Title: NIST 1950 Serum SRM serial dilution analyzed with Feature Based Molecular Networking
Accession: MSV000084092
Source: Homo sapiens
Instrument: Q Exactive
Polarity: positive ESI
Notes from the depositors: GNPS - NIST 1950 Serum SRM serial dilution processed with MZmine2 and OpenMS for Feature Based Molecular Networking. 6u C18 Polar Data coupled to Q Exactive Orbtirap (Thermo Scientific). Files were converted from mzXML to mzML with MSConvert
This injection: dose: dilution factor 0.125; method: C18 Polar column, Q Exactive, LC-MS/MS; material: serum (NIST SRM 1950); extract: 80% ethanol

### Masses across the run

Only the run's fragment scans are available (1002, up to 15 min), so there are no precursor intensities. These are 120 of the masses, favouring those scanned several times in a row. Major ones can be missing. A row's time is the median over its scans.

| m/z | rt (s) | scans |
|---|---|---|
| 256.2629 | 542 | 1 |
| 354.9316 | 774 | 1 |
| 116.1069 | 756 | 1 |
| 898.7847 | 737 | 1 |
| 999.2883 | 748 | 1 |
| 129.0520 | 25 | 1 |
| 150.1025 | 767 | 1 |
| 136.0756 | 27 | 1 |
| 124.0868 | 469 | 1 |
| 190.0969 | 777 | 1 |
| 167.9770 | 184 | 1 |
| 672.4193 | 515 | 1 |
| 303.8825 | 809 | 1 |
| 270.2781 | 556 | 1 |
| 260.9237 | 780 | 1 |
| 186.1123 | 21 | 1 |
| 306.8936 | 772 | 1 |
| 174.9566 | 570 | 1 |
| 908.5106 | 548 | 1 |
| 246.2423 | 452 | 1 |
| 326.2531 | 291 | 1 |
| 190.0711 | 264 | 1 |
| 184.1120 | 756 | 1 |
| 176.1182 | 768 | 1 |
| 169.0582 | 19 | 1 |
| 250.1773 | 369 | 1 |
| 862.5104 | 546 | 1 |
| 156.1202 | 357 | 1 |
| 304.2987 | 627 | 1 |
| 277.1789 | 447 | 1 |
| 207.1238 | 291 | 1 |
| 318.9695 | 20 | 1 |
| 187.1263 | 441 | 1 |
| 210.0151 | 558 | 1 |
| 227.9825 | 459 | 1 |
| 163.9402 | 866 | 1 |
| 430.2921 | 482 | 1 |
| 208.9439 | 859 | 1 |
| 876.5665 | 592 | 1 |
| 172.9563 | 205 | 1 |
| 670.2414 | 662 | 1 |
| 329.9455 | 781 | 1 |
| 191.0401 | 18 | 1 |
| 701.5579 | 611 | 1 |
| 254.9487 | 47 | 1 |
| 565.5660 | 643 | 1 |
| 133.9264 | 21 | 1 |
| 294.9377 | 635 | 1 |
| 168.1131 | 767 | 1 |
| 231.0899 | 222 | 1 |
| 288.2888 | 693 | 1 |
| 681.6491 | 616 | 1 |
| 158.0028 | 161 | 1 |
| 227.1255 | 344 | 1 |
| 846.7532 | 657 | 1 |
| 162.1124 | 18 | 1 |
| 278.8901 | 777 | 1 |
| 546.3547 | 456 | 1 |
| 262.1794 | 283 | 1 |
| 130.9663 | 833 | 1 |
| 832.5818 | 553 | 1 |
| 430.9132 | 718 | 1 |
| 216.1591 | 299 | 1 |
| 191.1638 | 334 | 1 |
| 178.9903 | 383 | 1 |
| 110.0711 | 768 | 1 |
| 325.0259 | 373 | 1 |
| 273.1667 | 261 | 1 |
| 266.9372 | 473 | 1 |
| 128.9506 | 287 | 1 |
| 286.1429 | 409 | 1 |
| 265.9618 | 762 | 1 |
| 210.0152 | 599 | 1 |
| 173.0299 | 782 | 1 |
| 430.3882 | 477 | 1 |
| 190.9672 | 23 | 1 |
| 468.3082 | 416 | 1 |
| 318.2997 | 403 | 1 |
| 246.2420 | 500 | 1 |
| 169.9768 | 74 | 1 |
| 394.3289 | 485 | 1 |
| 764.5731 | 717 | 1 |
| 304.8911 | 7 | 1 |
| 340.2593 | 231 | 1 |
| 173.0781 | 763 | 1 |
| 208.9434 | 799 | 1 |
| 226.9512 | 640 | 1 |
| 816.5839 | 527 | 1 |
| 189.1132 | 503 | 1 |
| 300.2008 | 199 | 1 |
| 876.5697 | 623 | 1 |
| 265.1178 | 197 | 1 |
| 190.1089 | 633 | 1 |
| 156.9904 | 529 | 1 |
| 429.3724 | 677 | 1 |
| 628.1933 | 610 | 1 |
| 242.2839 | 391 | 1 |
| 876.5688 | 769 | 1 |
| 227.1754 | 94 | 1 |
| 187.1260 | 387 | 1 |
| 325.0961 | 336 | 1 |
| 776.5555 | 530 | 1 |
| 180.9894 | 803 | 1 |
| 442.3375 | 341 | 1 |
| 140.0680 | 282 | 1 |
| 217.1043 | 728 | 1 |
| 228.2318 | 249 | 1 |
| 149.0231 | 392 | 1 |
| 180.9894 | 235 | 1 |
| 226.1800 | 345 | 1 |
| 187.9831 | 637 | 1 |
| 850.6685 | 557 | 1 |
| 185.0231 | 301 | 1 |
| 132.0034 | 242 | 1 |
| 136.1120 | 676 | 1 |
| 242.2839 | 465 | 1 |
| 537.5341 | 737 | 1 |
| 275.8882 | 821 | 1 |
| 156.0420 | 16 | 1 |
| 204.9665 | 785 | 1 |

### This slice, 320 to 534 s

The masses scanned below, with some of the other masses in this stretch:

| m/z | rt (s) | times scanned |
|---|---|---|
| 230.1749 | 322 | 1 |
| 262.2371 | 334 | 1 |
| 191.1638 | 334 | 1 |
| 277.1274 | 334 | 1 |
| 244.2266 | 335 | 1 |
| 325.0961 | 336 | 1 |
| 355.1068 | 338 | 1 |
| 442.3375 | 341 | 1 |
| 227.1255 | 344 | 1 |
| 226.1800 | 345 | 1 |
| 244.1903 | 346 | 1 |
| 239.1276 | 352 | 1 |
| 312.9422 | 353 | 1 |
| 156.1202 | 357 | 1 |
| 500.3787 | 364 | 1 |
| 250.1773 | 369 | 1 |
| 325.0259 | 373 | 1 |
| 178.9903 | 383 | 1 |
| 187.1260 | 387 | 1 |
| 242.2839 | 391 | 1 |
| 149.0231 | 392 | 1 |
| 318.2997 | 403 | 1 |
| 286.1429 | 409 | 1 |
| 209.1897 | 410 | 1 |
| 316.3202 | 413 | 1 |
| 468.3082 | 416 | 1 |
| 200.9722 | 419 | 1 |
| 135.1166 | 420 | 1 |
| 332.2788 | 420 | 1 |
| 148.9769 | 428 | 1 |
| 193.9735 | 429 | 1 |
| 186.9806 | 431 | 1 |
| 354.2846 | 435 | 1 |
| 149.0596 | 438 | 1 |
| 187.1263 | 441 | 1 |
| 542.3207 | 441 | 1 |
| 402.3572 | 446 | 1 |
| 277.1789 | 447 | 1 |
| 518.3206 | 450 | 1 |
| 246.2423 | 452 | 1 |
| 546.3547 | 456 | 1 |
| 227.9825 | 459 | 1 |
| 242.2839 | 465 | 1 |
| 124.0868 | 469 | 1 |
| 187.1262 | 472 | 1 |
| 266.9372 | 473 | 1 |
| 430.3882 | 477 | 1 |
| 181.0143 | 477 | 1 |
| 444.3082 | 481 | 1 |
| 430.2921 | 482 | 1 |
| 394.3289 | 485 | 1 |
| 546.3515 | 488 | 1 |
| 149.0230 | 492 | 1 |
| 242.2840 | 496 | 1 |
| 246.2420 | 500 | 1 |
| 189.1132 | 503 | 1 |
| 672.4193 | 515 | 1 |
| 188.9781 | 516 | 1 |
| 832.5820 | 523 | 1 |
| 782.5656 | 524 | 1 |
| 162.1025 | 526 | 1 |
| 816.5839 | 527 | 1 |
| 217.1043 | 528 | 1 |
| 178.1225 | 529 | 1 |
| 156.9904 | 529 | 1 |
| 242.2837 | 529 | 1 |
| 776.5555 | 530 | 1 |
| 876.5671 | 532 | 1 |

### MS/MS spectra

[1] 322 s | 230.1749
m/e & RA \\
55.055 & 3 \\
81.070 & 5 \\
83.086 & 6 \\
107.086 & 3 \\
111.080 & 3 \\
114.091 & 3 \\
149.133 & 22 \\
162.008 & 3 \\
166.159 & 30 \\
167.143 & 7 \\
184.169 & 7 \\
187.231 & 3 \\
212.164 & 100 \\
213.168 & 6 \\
Likely formula C12H23NO3 ([M+H]+, ion C12H24NO3+). Confidence 0.96. Likely class: Fatty Acyls.
Chance of each structure for C12H23NO3 [M+H]+: 12-amino-12-oxododecanoic acid, NC(=O)CCCCCCCCCCC(=O)O (in silico), p=21%; other, p=79%
Peak assignments: 212.164 = C12H22NO2+ (loss of H2O); 184.169 = C11H22NO+ (loss of CH2O2); 167.143 = C11H19O+ (loss of CH5NO2); 166.159 = C11H20N+ (loss of CH2O2 + H2O); 149.133 = C11H17+; 83.086 = C6H11+ (loss of C6H13NO3); 81.070 = C6H9+ (loss of C6H15NO3)

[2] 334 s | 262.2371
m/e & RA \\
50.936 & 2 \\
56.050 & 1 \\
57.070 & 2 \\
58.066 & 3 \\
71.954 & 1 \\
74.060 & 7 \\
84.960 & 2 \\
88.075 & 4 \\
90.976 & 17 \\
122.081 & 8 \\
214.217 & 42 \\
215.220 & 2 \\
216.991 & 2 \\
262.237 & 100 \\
The ion is C14H32NO3+. Confidence 0.94. Likely class: Organonitrogen compounds.
Chance of each structure for C14H32NO3 [M]+: CCCCCCCCCC[N+](O)(CCO)CCO (in silico), p=15%; other, p=85%
Peak assignments: 262.237 = precursor; 214.217 = C13H28NO+ (loss of CH4O2); 122.081 = C4H12NO3+ (loss of C10H20); 88.075 = C4H10NO+ (loss of C10H22O2); 74.060 = C3H8NO+ (loss of C11H24O2); 58.066 = C3H8N+; 57.070 = C4H9+

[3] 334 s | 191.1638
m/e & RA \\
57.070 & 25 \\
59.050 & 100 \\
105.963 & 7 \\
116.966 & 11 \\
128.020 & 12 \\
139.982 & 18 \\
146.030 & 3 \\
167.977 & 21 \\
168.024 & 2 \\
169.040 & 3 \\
Likely formula C10H22O3 ([M+H]+, ion C10H23O3+). Confidence 0.99. Likely class: Organooxygen compounds.
Chance of each structure for C10H22O3 [M+H]+: 1-(1-butoxypropan-2-yloxy)propan-2-ol, CCCCOCC(C)OCC(C)O, p=21%; 3-(3-butoxypropoxy)propan-1-ol, CCCCOCCCOCCCO (in silico), p=5%; 2-(2-butoxypropoxy)propan-1-ol, CCCCOC(C)COC(C)CO, p=4%; other, p=70%
Peak assignments: 59.050 = C3H7O+ (loss of C7H16O2); 57.070 = C4H9+ (loss of C6H14O3)

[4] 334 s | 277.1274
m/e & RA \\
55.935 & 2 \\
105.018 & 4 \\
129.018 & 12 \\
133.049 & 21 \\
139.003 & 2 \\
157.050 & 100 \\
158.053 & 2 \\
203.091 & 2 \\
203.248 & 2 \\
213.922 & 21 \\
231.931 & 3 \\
Level 2: Triethyl citrate | C12H20O7 | [M+H]+ | C(C)OC(=O)C(O)(CC(=O)OCC)CC(=O)OCC. (Carboxylic acids and derivatives).
Peak assignments: 203.091 = C9H15O5+ (loss of C3H6O2); 157.050 = C7H9O4+ (loss of C5H12O3); 133.049 = C5H9O4+ (loss of C7H12O3); 129.018 = C5H5O4+ (loss of C7H16O3); 105.018 = C3H5O4+ (loss of C9H16O3)

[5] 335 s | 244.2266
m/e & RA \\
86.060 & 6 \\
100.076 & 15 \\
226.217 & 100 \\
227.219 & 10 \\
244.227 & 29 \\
Likely formula C14H29NO2 ([M+H]+, ion C14H30NO2+). Confidence 0.95.
Peak assignments: 244.227 = precursor; 226.217 = C14H28NO+ (loss of H2O); 100.076 = C5H10NO+ (loss of C9H20O); 86.060 = C4H8NO+ (loss of C10H22O)

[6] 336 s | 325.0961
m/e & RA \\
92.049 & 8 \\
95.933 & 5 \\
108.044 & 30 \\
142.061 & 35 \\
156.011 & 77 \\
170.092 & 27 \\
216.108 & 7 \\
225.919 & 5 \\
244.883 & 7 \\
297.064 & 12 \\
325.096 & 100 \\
Likely formula C13H16N4O4S ([M+H]+, ion C13H17N4O4S+). Confidence 0.99.
Chance of each structure for C13H16N4O4S [M+H]+: CCOc1nc(NS(=O)(=O)c2ccc(N)cc2)cc(OC)n1 (in silico), p=9%; CCOc1cc(NS(=O)(=O)c2ccc(N)cc2)nc(OC)n1 (in silico), p=5%; CCOc1cc(OC)nc(NS(=O)(=O)c2ccc(N)cc2)n1 (in silico), p=3%; other, p=83%
Peak assignments: 325.096 = precursor; 297.064 = C11H13N4O4S+ (loss of C2H4); 170.092 = C7H12N3O2+ (loss of C6H5NO2S); 156.011 = C6H6NO2S+ (loss of C7H11N3O2); 142.061 = C5H8N3O2+ (loss of C8H9NO2S); 108.044 = C6H6NO+; 92.049 = C6H6N+

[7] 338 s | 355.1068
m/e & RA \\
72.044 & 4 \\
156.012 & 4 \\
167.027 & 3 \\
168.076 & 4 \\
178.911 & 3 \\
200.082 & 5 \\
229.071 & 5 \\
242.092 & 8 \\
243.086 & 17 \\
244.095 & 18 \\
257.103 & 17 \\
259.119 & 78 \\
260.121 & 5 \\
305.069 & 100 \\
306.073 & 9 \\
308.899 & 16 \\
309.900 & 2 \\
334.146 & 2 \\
Likely formula C14H18N4O5S ([M+H]+, ion C14H19N4O5S+). Confidence 0.96.
Peak assignments: 305.069 = C13H13N4O3S+; 259.119 = C13H15N4O2+ (loss of CH4O3S); 257.103 = C13H13N4O2+; 244.095 = C12H12N4O2+•; 243.086 = C12H11N4O2+; 242.092 = C13H12N3O2+; 229.071 = C11H9N4O2+; 200.082 = C11H10N3O+ (loss of C3H9NO4S); 168.076 = C7H10N3O2+ (loss of C7H9NO3S)

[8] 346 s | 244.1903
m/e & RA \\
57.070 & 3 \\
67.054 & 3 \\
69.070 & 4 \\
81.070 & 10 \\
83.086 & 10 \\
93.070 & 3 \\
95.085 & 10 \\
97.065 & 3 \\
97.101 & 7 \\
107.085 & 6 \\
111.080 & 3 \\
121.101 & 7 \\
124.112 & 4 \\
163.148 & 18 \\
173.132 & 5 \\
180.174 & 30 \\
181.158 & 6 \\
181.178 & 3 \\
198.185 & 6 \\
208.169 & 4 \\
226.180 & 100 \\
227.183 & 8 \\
Likely formula C13H25NO3 ([M+H]+, ion C13H26NO3+). Confidence 0.99. Likely class: Fatty Acyls.
Chance of each structure for C13H25NO3 [M+H]+: 13-amino-13-oxotridecanoic acid, NC(=O)CCCCCCCCCCCC(=O)O (in silico), p=21%; other, p=79%
Peak assignments: 226.180 = C13H24NO2+ (loss of H2O); 198.185 = C12H24NO+ (loss of CH2O2); 181.158 = C12H21O+ (loss of CH5NO2); 180.174 = C12H22N+ (loss of CH2O2 + H2O); 173.132 = C13H17+; 163.148 = C12H19+; 121.101 = C9H13+; 107.085 = C8H11+; 97.101 = C7H13+ (loss of C6H13NO3); 95.085 = C7H11+ (loss of C6H15NO3); 83.086 = C6H11+ (loss of C7H15NO3); 81.070 = C6H9+ (loss of C7H17NO3)

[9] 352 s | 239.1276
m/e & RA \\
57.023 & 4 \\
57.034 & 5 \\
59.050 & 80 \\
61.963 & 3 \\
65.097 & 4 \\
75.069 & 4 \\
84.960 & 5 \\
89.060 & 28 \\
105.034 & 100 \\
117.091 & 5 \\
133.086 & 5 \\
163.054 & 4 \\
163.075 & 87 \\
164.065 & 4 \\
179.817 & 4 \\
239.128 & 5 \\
Likely formula C13H18O4 ([M+H]+, ion C13H19O4+). Confidence 0.97.
Chance of each structure for C13H18O4 [M+H]+: 2-[2-(2-methoxyethoxy)ethoxy]-1-phenylethanone, COCCOCCOCC(=O)c1ccccc1, p=14%; 1-(2-hydroxypropoxy)propan-2-yl benzoate, CC(O)COCC(C)OC(=O)c1ccccc1, p=9%; other, p=77%
Peak assignments: 239.128 = precursor; 163.075 = C10H11O2+ (loss of C3H8O2); 133.086 = C6H13O3+ (loss of C7H6O); 117.091 = C6H13O2+ (loss of C7H6O2); 105.034 = C7H5O+ (loss of C6H14O3); 89.060 = C4H9O2+ (loss of C9H10O2); 59.050 = C3H7O+ (loss of C10H12O3); 57.034 = C3H5O+ (loss of C10H14O3)

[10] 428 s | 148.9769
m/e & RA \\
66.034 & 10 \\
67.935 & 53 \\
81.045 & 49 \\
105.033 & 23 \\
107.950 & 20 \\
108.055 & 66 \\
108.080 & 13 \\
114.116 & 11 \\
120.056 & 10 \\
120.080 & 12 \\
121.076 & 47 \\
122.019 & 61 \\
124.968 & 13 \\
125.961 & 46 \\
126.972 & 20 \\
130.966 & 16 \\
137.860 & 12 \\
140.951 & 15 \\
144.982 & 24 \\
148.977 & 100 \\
Likely iron adduct ion: FeC3H6N2Na+. Confidence 0.97.

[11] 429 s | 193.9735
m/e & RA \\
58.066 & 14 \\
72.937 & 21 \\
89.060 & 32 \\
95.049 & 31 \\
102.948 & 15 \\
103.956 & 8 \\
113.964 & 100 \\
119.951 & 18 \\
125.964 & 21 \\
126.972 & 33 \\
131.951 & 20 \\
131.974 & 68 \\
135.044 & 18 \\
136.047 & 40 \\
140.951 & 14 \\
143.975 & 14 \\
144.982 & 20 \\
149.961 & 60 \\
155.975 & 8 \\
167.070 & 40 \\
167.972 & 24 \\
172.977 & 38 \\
Likely inorganic or metal-containing ion. Confidence 0.80.

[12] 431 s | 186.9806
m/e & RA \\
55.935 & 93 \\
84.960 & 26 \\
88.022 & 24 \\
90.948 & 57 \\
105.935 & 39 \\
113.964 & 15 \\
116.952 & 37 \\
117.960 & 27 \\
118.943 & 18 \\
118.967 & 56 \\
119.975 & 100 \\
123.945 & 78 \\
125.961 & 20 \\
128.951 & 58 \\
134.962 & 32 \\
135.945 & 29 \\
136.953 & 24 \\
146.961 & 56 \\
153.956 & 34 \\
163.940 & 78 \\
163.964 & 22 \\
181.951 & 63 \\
Likely inorganic or metal-containing ion. Confidence 0.80.

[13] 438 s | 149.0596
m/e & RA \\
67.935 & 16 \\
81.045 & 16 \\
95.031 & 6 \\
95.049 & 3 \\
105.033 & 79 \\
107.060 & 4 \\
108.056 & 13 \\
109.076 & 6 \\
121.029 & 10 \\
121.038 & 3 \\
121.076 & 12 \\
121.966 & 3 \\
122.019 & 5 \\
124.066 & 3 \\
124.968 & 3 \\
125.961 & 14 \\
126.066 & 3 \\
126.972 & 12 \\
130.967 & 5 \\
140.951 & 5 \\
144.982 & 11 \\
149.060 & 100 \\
Likely formula C9H8O2 ([M+H]+, ion C9H9O2+).

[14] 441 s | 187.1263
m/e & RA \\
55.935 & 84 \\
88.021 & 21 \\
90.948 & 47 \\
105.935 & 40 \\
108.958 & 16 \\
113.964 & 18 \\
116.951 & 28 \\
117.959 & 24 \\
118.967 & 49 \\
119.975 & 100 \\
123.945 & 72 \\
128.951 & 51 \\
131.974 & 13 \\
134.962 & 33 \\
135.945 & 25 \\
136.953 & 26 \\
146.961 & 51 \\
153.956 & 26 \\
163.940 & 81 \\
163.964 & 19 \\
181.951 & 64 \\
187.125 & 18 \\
Likely inorganic or metal-containing ion. Confidence 0.80.

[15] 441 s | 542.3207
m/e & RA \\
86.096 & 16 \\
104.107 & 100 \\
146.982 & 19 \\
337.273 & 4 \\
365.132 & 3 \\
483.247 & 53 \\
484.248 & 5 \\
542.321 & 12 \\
Likely formula C26H50NO7P ([M+Na]+, ion C26H50NNaO7P+). Confidence 0.96. Likely class: Glycerophospholipids.
Peak assignments: 542.321 = precursor; 483.247 = C23H41NaO7P+ (loss of C3H9N); 146.982 = C2H5NaO4P+; 104.107 = C5H14NO+; 86.096 = C5H12N+

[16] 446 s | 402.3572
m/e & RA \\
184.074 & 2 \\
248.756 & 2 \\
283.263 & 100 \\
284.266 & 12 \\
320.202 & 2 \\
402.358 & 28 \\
Likely 2-hexadecanoyloxyethyl-bis(2-hydroxyethyl)-methylazanium, CCCCCCCCCCCCCCCC(=O)OCC[N+](C)(CCO)CCO or a close isomer (C23H48NO4, [M]+). Confidence 0.70.
Peak assignments: 402.358 = precursor; 283.263 = C18H35O2+ (loss of C5H13NO2)

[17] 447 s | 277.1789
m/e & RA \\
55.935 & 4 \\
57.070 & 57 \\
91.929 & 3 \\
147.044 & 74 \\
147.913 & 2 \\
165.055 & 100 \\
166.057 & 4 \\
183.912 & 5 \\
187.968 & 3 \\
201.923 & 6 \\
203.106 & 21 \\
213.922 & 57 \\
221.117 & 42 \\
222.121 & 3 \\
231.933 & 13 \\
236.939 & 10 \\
[M+H]+ of C17H24O3, probably 3,5-Di-tert-butyl-4-hydroxycinnamic acid, (E)-, CC(C)(C)c1cc(C=CC(=O)O)cc(C(C)(C)C)c1O. Confidence 0.70.
Chance of each structure for C17H24O3 [M+H]+: 3,5-Di-tert-butyl-4-hydroxycinnamic acid, (E)-, CC(C)(C)c1cc(C=CC(=O)O)cc(C(C)(C)C)c1O, p=70%; other, p=30%
Peak assignments: 221.117 = C13H17O3+ from *c1cc(C=CC(=O)O)cc(C(C)(C)C)c1O; 203.106 = C13H15O2+ (loss of C4H10O); 165.055 = C9H9O3+ (loss of C8H16); 147.044 = C9H7O2+ coumaroyl acylium; 57.070 = C4H9+ from *C(C)(C)C

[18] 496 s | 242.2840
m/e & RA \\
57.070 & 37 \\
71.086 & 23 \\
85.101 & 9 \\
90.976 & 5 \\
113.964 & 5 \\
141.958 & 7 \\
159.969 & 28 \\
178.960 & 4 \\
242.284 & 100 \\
The ion is C16H36N+. Confidence 1.00. Likely class: Organonitrogen compounds.
Peak assignments: 242.284 = precursor; 85.101 = C6H13+ (loss of C10H23N); 71.086 = C5H11+ (loss of C11H25N); 57.070 = C4H9+ (loss of C12H27N)

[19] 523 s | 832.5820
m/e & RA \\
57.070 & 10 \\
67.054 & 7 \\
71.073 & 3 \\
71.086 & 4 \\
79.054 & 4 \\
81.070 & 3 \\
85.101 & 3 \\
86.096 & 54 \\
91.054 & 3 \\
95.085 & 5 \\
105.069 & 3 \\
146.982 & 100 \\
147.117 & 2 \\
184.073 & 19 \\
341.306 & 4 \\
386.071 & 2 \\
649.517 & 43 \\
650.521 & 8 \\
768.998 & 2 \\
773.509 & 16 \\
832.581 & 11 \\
Likely formula C46H84NO8P ([M+Na]+, ion C46H84NNaO8P+). Confidence 0.84. Likely class: Glycerophospholipids.
Peak assignments: 832.581 = precursor; 773.509 = C43H75NaO8P+ (loss of C3H9N); 146.982 = C2H5NaO4P+; 95.085 = C7H11+; 86.096 = C5H12N+; 67.054 = C5H7+; 57.070 = C4H9+

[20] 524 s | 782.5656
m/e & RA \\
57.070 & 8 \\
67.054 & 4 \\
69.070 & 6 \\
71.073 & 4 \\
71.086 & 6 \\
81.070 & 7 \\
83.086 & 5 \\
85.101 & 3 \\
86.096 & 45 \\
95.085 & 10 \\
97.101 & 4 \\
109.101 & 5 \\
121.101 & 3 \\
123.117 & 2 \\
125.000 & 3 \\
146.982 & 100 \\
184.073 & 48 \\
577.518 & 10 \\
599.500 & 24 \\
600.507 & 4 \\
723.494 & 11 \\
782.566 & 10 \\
The ion is C42H82NNaO8P+. Confidence 1.00. Likely class: Glycerophospholipids.
Peak assignments: 782.566 = precursor; 723.494 = C39H73NaO8P+ (loss of C3H9N); 600.507 = C33H72NNaO4P+ (loss of C9H10O4); 146.982 = C2H5NaO4P+; 109.101 = C8H13+; 95.085 = C7H11+; 86.096 = C5H12N+; 83.086 = C6H11+; 81.070 = C6H9+; 71.086 = C5H11+; 69.070 = C5H9+; 67.054 = C5H7+; 57.070 = C4H9+

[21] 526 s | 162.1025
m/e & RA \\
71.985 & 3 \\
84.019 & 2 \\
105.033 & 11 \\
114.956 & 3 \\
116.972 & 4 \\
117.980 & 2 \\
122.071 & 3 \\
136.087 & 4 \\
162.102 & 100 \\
The ion is C9H12N3+. This scan alone may not settle the call.

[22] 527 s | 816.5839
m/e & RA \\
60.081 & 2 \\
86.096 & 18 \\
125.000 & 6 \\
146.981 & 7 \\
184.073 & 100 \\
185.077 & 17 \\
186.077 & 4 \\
Best ion formula, uncertain: C46H84NNaO7P+. Confidence 0.57. Likely class: Glycerophospholipids.
Peak assignments: 146.981 = C2H5NaO4P+; 86.096 = C5H12N+

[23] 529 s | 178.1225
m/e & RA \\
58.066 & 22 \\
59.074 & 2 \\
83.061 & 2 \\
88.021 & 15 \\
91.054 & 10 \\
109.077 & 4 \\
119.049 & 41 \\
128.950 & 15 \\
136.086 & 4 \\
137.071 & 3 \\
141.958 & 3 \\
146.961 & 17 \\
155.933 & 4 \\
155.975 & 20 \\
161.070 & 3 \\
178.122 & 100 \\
The ion is C11H16NO+. Confidence 1.00.
Chance of each structure for C11H16NO [M]+: (2-formylphenyl)methyl-trimethylazanium, C[N+](C)(C)Cc1ccccc1C=O, p=14%; trimethyl(phenacyl)azanium, C[N+](C)(C)CC(=O)c1ccccc1, p=14%; (3-formylphenyl)methyl-trimethylazanium, C[N+](C)(C)Cc1cccc(C=O)c1, p=11%; (4-formylphenyl)methyl-trimethylazanium, C[N+](C)(C)Cc1ccc(C=O)cc1, p=7%; other, p=54%
Peak assignments: 178.122 = precursor; 119.049 = C8H7O+ (loss of C3H9N); 91.054 = C7H7+ (loss of C4H9NO); 58.066 = C3H8N+ (loss of C8H8O)

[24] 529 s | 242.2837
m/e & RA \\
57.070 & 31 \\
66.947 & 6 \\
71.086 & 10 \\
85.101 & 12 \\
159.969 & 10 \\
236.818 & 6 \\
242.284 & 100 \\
The ion is C16H36N+. Confidence 1.00. Likely class: Organonitrogen compounds.
Peak assignments: 242.284 = precursor; 85.101 = C6H13+ (loss of C10H23N); 71.086 = C5H11+ (loss of C11H25N); 57.070 = C4H9+ (loss of C12H27N)

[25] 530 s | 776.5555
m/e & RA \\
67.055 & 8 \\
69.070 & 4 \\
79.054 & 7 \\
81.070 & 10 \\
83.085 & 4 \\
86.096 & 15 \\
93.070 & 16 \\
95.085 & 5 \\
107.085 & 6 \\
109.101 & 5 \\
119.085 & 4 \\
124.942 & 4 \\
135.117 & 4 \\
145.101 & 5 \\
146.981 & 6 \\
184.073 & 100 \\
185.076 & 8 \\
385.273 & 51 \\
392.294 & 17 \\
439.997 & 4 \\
Best ion formula, uncertain: C45H79NO7P+. Confidence 0.85.
Peak assignments: 184.073 = C5H15NO4P+; 145.101 = C11H13+; 135.117 = C10H15+; 119.085 = C9H11+; 109.101 = C8H13+; 107.085 = C8H11+; 95.085 = C7H11+; 93.070 = C7H9+; 86.096 = C5H12N+; 81.070 = C6H9+; 79.054 = C6H7+; 67.055 = C5H7+

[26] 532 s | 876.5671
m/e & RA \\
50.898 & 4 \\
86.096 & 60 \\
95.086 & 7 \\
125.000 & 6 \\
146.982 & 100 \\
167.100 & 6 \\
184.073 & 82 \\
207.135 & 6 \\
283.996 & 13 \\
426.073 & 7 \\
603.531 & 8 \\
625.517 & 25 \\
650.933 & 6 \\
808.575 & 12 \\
Unknown.

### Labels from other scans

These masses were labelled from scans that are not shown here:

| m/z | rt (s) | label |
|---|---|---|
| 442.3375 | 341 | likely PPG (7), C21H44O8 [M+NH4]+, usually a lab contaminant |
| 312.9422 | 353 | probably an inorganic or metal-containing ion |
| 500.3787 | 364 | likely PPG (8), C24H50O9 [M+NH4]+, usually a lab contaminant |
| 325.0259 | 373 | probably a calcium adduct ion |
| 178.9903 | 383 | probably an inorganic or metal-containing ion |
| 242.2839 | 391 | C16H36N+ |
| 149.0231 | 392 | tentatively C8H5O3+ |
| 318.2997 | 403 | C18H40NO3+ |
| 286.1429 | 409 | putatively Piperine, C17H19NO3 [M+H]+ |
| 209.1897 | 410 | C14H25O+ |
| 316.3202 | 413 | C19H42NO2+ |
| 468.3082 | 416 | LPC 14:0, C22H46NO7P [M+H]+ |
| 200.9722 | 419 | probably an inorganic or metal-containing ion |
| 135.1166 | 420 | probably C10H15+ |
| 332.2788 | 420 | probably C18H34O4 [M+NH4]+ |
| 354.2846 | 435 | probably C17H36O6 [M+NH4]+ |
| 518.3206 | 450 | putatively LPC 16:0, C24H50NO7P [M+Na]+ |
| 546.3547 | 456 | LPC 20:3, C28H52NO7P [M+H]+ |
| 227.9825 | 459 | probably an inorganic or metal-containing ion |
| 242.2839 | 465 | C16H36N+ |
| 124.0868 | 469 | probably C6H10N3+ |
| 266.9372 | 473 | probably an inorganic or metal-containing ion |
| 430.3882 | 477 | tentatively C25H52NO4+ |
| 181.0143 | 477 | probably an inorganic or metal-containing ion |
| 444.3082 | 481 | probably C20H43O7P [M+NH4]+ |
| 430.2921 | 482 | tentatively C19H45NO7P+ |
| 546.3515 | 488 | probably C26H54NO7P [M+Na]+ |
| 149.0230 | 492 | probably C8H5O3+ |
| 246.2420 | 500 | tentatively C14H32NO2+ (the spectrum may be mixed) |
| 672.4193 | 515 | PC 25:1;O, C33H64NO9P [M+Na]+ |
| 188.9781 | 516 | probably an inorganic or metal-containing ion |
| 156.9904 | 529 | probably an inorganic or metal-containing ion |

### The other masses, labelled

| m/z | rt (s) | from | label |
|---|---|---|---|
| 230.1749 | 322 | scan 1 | probably C12H23NO3 [M+H]+ |
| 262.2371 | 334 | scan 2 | C14H32NO3+ |
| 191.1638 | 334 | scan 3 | probably C10H22O3 [M+H]+ |
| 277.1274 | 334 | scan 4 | putatively Triethyl citrate, C12H20O7 [M+H]+, usually a lab contaminant |
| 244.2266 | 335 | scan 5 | probably C14H29NO2 [M+H]+ |
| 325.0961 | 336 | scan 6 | probably C13H16N4O4S [M+H]+ |
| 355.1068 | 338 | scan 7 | probably C14H18N4O5S [M+H]+ |
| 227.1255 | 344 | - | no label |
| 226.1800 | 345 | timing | probably [M+H-H2O]+ of the molecule that gives 244.1903 (C13H25NO3) |
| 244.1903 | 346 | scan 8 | probably C13H25NO3 [M+H]+ |
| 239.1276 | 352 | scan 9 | probably C13H18O4 [M+H]+ |
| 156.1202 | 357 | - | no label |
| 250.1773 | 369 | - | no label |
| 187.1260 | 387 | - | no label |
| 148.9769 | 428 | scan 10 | probably an iron adduct ion |
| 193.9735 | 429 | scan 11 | probably an inorganic or metal-containing ion |
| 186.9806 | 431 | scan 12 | probably an inorganic or metal-containing ion |
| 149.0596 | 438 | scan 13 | probably C9H8O2 [M+H]+ |
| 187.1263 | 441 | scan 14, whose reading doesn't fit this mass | no label |
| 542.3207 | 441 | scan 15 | probably C26H50NO7P [M+Na]+ |
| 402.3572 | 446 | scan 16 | likely 2-hexadecanoyloxyethyl-bis(2-hydroxyethyl)-methylazanium or an isomer, C23H48NO4 [M]+, usually a lab contaminant |
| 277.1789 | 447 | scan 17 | likely 3,5-Di-tert-butyl-4-hydroxycinnamic acid, (E)-, C17H24O3 [M+H]+, usually a lab contaminant |
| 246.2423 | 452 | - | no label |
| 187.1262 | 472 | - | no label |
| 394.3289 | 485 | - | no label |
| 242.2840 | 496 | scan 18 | C16H36N+ |
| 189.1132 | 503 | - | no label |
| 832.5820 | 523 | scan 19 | probably C46H84NO8P [M+Na]+ |
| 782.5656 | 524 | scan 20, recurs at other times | C42H82NNaO8P+ (perhaps background, or a peak's tail) |
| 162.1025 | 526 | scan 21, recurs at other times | probably C9H12N3+ (perhaps background, or a peak's tail) |
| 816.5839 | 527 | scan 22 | tentatively C46H84NNaO7P+ |
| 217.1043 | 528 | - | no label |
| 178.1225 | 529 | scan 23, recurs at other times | C11H16NO+ (perhaps background, or a peak's tail) |
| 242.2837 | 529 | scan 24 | C16H36N+ |
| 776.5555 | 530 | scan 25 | tentatively C45H79NO7P+ |
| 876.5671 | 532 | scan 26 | no label |

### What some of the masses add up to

- At 346 s, 2 masses probably come from one molecule, C13H25NO3: 244.1903 [M+H]+ and 226.1800 [M+H-H2O]+.